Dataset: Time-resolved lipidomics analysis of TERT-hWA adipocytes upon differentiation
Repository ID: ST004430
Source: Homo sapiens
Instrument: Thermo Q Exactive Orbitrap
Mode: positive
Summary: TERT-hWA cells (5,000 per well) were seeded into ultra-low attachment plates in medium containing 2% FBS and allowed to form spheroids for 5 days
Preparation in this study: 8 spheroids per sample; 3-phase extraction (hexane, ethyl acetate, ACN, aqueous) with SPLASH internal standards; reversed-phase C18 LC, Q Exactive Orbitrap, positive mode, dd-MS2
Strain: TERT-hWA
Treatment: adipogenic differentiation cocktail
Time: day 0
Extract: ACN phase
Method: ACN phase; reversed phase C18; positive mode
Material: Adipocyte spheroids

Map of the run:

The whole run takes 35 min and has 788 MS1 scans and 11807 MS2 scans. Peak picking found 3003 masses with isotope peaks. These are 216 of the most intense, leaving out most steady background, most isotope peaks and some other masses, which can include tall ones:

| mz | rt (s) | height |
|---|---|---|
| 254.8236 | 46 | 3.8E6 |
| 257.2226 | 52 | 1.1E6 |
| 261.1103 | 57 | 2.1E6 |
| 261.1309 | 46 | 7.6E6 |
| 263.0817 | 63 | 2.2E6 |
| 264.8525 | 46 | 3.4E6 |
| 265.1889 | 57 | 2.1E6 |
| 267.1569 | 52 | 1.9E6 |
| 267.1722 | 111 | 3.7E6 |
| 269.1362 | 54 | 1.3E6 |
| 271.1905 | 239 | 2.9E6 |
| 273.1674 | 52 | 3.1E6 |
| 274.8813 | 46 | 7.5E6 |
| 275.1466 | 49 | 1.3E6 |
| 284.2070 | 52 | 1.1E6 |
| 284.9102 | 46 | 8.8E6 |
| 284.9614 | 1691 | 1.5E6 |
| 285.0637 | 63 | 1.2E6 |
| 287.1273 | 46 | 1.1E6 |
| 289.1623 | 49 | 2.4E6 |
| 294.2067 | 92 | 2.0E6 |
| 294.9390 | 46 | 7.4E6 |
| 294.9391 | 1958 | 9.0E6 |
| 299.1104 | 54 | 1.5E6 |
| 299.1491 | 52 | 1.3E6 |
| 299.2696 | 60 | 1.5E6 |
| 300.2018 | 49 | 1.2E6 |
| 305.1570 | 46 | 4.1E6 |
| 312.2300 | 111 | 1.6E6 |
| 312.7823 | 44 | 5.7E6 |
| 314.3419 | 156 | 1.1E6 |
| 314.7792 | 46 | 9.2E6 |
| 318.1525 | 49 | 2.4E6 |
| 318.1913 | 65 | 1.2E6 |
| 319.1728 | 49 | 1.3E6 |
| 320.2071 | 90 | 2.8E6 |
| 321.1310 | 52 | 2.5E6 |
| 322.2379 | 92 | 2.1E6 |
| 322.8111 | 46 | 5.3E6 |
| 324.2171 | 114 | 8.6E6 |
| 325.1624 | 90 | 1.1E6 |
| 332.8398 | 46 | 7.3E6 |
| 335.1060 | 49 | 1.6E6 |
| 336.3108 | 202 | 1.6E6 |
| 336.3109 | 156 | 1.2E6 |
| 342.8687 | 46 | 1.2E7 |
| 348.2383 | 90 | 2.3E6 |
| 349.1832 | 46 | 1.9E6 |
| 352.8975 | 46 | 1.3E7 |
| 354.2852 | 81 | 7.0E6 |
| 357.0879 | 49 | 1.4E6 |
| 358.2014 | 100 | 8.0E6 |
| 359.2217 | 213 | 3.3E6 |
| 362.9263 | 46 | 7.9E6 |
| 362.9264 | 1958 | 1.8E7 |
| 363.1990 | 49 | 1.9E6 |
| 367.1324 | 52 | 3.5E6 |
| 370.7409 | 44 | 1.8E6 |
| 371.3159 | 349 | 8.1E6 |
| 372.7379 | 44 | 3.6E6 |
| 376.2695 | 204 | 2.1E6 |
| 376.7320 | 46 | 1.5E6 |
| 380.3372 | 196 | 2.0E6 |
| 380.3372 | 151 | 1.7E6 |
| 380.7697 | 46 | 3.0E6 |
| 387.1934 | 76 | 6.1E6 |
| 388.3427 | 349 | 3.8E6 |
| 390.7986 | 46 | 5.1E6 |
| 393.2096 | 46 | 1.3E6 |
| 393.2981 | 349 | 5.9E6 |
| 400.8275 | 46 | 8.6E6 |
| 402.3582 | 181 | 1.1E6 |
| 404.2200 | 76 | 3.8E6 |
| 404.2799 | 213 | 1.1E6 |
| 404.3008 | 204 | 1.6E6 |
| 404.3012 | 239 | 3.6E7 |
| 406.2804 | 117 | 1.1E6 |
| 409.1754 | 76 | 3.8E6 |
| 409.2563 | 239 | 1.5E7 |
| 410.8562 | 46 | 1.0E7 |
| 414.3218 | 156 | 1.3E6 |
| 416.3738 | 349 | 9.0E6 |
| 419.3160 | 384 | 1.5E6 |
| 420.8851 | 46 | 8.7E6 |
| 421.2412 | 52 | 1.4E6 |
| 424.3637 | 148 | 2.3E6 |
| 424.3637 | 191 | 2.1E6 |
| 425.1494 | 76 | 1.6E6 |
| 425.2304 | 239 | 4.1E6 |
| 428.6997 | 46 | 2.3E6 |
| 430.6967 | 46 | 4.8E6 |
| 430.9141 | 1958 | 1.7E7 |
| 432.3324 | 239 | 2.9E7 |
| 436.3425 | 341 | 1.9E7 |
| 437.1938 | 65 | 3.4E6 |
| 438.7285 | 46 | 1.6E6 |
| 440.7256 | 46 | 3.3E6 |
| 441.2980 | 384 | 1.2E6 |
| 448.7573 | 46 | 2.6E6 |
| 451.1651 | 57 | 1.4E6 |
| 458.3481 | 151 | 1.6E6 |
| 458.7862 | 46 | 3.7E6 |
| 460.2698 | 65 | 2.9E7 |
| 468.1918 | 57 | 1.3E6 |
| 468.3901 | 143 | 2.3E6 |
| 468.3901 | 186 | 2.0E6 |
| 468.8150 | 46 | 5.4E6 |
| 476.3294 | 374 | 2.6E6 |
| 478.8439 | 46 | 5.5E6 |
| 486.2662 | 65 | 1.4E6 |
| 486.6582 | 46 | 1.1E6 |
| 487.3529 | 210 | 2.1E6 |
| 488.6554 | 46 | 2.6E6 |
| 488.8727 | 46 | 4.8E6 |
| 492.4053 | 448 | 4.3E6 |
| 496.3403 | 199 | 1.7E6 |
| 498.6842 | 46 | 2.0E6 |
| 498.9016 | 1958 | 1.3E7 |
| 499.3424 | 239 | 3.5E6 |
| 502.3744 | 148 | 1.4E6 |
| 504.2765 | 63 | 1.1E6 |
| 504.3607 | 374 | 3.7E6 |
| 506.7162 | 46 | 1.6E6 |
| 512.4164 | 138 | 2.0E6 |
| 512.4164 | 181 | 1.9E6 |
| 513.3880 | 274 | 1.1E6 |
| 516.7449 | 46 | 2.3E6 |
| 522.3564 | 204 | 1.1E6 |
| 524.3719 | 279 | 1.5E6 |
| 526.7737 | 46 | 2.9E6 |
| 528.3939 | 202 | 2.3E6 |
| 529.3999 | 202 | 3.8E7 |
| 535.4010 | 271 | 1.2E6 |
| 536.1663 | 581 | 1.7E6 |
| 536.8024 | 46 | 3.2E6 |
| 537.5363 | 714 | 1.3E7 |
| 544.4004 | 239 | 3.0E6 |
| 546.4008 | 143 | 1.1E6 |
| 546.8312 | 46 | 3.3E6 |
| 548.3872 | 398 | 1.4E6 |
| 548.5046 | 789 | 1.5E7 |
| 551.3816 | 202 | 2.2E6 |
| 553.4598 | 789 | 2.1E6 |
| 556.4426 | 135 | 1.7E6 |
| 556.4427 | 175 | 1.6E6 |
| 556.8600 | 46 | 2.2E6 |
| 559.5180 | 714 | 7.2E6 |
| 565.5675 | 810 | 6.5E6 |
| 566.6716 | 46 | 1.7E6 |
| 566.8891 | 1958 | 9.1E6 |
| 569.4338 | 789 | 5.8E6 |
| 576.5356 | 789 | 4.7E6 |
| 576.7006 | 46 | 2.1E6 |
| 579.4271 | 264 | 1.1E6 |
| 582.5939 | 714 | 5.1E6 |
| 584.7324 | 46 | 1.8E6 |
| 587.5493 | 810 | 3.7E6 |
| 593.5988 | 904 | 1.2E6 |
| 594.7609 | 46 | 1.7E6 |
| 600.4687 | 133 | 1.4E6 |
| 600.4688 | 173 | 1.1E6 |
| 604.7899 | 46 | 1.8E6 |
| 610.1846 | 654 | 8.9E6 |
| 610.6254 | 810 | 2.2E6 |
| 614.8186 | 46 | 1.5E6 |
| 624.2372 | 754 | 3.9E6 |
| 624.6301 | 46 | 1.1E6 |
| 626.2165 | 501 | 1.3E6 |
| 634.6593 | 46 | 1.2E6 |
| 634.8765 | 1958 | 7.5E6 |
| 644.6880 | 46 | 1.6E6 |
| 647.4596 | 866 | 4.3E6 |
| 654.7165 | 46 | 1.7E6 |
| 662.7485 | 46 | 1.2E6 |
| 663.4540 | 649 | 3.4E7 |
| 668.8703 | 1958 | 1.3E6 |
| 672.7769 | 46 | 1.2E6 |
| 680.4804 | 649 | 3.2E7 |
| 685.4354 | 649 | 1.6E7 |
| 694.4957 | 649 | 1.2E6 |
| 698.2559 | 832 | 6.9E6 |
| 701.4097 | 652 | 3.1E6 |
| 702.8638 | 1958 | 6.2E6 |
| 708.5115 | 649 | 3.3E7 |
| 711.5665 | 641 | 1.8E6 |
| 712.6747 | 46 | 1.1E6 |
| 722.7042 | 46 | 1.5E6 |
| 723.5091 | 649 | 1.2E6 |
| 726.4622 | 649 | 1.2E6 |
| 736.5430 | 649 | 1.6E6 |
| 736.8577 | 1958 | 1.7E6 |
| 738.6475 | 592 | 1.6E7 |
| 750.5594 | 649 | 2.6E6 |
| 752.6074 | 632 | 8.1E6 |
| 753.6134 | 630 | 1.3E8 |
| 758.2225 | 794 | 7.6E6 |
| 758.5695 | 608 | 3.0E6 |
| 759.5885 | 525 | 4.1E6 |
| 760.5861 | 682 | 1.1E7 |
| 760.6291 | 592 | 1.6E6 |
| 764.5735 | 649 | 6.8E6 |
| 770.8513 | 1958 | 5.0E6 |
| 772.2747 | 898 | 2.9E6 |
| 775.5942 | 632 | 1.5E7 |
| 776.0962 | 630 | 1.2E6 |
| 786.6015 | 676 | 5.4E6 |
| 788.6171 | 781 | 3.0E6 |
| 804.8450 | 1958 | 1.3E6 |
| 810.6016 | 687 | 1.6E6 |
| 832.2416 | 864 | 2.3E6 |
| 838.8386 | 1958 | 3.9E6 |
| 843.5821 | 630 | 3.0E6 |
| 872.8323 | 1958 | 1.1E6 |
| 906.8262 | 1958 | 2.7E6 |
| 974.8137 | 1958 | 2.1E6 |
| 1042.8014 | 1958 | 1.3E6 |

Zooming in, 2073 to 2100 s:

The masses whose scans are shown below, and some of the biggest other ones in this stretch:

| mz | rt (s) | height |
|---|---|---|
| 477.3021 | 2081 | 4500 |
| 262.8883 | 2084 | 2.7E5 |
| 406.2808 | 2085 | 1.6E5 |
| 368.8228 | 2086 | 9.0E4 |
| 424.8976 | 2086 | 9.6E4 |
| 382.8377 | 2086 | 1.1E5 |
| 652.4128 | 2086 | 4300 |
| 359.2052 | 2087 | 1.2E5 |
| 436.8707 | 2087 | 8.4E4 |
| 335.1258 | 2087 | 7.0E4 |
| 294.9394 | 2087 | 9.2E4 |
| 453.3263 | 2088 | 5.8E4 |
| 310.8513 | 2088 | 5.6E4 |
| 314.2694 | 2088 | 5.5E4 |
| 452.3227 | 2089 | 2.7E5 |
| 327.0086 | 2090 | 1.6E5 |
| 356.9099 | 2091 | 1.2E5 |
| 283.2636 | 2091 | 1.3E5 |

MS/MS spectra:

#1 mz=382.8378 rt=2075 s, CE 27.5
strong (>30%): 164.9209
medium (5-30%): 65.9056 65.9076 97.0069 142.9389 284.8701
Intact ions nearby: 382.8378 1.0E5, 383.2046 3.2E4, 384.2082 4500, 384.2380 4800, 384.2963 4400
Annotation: Reads as inorganic or metal-containing ion. Confidence 0.80.

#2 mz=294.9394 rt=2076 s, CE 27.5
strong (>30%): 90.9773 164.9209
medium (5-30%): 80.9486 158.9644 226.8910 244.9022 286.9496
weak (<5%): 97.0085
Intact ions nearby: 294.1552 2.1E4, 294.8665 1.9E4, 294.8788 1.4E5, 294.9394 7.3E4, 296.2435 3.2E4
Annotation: Reads as salt cluster ion. This scan alone may not settle the call. Confidence 0.78. The spectrum may be mixed.

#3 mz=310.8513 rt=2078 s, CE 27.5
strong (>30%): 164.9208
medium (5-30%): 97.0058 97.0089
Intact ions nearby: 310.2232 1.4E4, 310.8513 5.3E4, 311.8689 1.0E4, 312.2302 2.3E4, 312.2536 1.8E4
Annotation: Reads as inorganic or metal-containing ion. This scan alone may not settle the call. Confidence 0.78.

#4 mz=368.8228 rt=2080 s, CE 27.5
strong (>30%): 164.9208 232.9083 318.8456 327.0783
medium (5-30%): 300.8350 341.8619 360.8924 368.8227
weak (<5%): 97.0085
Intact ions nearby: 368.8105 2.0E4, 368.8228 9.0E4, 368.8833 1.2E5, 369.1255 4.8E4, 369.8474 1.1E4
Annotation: Reads as inorganic or metal-containing ion. Confidence 0.80. The spectrum may be mixed.

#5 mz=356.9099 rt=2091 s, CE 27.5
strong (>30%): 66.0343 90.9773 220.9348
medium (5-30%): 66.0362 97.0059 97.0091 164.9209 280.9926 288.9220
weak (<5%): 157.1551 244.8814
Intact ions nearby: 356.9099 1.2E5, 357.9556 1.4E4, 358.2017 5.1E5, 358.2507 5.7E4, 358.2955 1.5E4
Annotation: Reads as inorganic or metal-containing ion. This scan alone may not settle the call. Confidence 0.78.

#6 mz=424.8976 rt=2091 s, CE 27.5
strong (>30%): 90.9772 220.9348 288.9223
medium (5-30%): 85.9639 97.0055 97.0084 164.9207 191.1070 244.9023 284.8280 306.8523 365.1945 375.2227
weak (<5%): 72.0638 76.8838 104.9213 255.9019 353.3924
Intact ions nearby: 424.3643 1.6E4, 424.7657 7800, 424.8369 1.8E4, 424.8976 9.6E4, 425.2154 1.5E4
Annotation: Reads as inorganic or metal-containing ion. This scan alone may not settle the call. Confidence 0.78.

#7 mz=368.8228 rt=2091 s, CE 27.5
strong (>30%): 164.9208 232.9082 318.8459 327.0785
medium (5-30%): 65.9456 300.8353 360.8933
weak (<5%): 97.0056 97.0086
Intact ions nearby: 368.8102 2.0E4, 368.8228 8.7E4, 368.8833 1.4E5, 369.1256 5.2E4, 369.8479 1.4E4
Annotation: Reads as inorganic or metal-containing ion. Confidence 0.80. The spectrum may be mixed.

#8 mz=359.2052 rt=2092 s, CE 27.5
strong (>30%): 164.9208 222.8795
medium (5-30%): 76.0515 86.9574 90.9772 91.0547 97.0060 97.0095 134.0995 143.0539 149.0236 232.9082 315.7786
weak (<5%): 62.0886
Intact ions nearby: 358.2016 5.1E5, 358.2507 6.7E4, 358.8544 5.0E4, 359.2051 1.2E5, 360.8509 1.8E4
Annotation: Tentative composition C21H28NO4+. What was isolated is the M+1 isotope of that ion.

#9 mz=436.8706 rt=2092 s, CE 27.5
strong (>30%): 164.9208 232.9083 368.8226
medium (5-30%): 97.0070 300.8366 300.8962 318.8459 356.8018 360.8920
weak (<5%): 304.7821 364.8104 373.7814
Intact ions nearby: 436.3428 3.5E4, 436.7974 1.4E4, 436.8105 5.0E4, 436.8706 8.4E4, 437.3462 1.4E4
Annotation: Reads as inorganic or metal-containing ion. Confidence 0.80. The spectrum may be mixed.

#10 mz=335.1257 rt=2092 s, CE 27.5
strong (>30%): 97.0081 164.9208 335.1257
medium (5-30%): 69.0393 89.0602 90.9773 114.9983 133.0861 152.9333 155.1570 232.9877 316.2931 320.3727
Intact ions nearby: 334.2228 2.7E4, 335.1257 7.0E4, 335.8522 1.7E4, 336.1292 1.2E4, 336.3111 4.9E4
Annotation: Ion formula C19H20NaO4+; adduct and structure open. This ion alone may not settle the call. Much of the strong signal is not assigned to this ion.

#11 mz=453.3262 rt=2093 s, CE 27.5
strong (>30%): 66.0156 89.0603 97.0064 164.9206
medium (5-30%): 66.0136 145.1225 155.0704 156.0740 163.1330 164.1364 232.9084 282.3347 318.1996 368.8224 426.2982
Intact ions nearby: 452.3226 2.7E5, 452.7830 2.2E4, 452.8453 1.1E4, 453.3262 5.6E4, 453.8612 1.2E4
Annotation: Ion formula C22H46NO8+; adduct and structure open. What was isolated is the M+1 isotope of that ion.

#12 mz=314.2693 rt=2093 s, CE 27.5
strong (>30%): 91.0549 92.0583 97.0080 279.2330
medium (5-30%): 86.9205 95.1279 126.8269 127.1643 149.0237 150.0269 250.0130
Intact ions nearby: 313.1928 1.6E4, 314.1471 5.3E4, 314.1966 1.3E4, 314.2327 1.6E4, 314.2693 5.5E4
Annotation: A weak lead: FA 18:2;O, C18H32O3, [M+NH4]+. The spectrum may be mixed.

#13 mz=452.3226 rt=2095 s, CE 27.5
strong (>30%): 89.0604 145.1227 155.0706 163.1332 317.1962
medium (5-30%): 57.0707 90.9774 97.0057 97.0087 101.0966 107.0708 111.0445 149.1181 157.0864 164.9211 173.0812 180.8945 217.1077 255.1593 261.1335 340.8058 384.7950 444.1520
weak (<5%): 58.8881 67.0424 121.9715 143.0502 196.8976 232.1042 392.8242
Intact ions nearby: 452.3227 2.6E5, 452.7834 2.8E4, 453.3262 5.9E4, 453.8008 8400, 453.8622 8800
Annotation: Tentatively Bis[2-(2-butoxyethoxy)ethyl] hexandioate, CCCCOCCOCCOC(=O)CCCCC(=O)OCCOCCOCCCC (C22H42O8, [M+NH4]+). Confidence 0.69.
Ranked candidates for C22H42O8 [M+NH4]+: Bis[2-(2-butoxyethoxy)ethyl] hexandioate, CCCCOCCOCCOC(=O)CCCCC(=O)OCCOCCOCCCC (0.69) | none of these (0.31)
Assigned peaks: 57.0707 C4H9+ | 89.0604 C4H9O2+ | 101.0966 C6H13O+ | 107.0708 C4H11O3+ | 111.0445 C6H7O2+ | 143.0502 C10H7O+ | 145.1227 C8H17O2+ | 149.1181 C7H17O3+ | 155.0706 C8H11O3+ | 157.0864 C8H13O3+ | 163.1332 C8H19O3+ | 173.0812 C8H13O4+ | 217.1077 C10H17O5+

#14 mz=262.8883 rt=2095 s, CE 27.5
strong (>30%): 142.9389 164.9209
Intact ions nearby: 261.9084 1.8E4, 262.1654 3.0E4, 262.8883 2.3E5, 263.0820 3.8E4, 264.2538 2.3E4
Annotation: Reads as inorganic or metal-containing ion. Confidence 0.80.

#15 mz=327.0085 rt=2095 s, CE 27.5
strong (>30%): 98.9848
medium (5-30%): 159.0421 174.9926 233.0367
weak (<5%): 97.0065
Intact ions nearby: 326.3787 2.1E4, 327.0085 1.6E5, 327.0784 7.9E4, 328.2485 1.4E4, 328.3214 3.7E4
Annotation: Tentative composition C9H19Cl3O4P+.

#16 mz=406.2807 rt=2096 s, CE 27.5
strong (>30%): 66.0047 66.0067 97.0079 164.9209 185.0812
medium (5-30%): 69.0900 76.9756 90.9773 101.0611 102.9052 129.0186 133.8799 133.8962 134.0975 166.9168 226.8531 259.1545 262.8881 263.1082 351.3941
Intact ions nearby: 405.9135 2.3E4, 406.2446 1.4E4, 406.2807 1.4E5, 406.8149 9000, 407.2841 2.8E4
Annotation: Tentative composition C20H40NO7+. This spectrum alone may not be enough to confirm it. Much of the strong signal is not assigned to this ion.

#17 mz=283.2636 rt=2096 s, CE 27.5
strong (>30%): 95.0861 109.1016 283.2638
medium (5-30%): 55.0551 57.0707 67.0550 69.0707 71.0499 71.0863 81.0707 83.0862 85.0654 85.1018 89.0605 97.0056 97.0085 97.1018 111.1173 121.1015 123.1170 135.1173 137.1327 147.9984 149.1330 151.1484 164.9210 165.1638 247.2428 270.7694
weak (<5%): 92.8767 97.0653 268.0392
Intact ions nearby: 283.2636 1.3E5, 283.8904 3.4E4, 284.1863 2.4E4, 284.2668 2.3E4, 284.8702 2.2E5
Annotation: Ion C18H35O2+, likely [M+H]+ of C18H34O2; structure open. Confidence 0.78.
Assigned peaks: 55.0551 C4H7+ | 57.0707 C4H9+ | 67.0550 C5H7+ | 69.0707 C5H9+ | 71.0499 C4H7O+ | 71.0863 C5H11+ | 81.0707 C6H9+ | 83.0862 C6H11+ | 85.0654 C5H9O+ | 85.1018 C6H13+ | 95.0861 C7H11+ | 97.0653 C6H9O+ | 97.1018 C7H13+ | 109.1016 C8H13+ | 111.1173 C8H15+ | 121.1015 C9H13+ | 123.1170 C9H15+ | 135.1173 C10H15+ | 137.1327 C10H17+ | 149.1330 C11H17+ | 151.1484 C11H19+ | 165.1638 C12H21+ | 247.2428 C18H31+ loss of 2 H2O | 283.2638 C18H35O2+ precursor

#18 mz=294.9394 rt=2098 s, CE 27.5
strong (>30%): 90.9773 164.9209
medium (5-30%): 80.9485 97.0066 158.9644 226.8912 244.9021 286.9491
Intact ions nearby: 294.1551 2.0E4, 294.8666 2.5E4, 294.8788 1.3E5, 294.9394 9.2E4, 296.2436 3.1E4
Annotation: Reads as salt cluster ion. This scan alone may not settle the call. Confidence 0.78. The spectrum may be mixed.

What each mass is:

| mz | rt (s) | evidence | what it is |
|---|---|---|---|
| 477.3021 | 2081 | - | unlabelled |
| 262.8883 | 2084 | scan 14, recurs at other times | probably an inorganic or metal-containing ion (perhaps background, or a peak's tail) |
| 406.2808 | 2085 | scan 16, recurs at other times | tentatively C20H40NO7+ (the spectrum may be mixed) (perhaps background, or a peak's tail) |
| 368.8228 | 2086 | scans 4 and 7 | probably an inorganic or metal-containing ion |
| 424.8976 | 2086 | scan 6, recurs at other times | probably an inorganic or metal-containing ion (perhaps background, or a peak's tail) |
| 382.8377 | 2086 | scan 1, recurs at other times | probably an inorganic or metal-containing ion (perhaps background, or a peak's tail) |
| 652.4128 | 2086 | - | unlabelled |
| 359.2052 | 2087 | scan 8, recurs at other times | perhaps an isotope peak of C21H28NO4+ (perhaps background, or a peak's tail) |
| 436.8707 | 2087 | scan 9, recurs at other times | probably an inorganic or metal-containing ion (perhaps background, or a peak's tail) |
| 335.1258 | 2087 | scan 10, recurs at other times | probably C19H20NaO4+ (the spectrum may be mixed) (perhaps background, or a peak's tail) |
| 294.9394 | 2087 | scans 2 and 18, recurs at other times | probably a salt cluster ion (perhaps background, or a peak's tail) |
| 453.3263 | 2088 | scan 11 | perhaps an isotope peak of C22H46NO8+ |
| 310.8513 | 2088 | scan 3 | probably an inorganic or metal-containing ion |
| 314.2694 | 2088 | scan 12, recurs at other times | tentatively FA 18:2;O, C18H32O3 [M+NH4]+ (the spectrum may be mixed) (perhaps background, or a peak's tail) |
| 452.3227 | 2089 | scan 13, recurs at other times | tentatively Bis[2-(2-butoxyethoxy)ethyl] hexandioate, C22H42O8 [M+NH4]+, usually a lab contaminant (perhaps background, or a peak's tail) |
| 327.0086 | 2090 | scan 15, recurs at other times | tentatively C9H19Cl3O4P+ (perhaps background, or a peak's tail) |
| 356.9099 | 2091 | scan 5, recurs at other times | probably an inorganic or metal-containing ion (perhaps background, or a peak's tail) |
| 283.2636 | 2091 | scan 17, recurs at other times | probably C18H34O2 [M+H]+ (perhaps background, or a peak's tail) |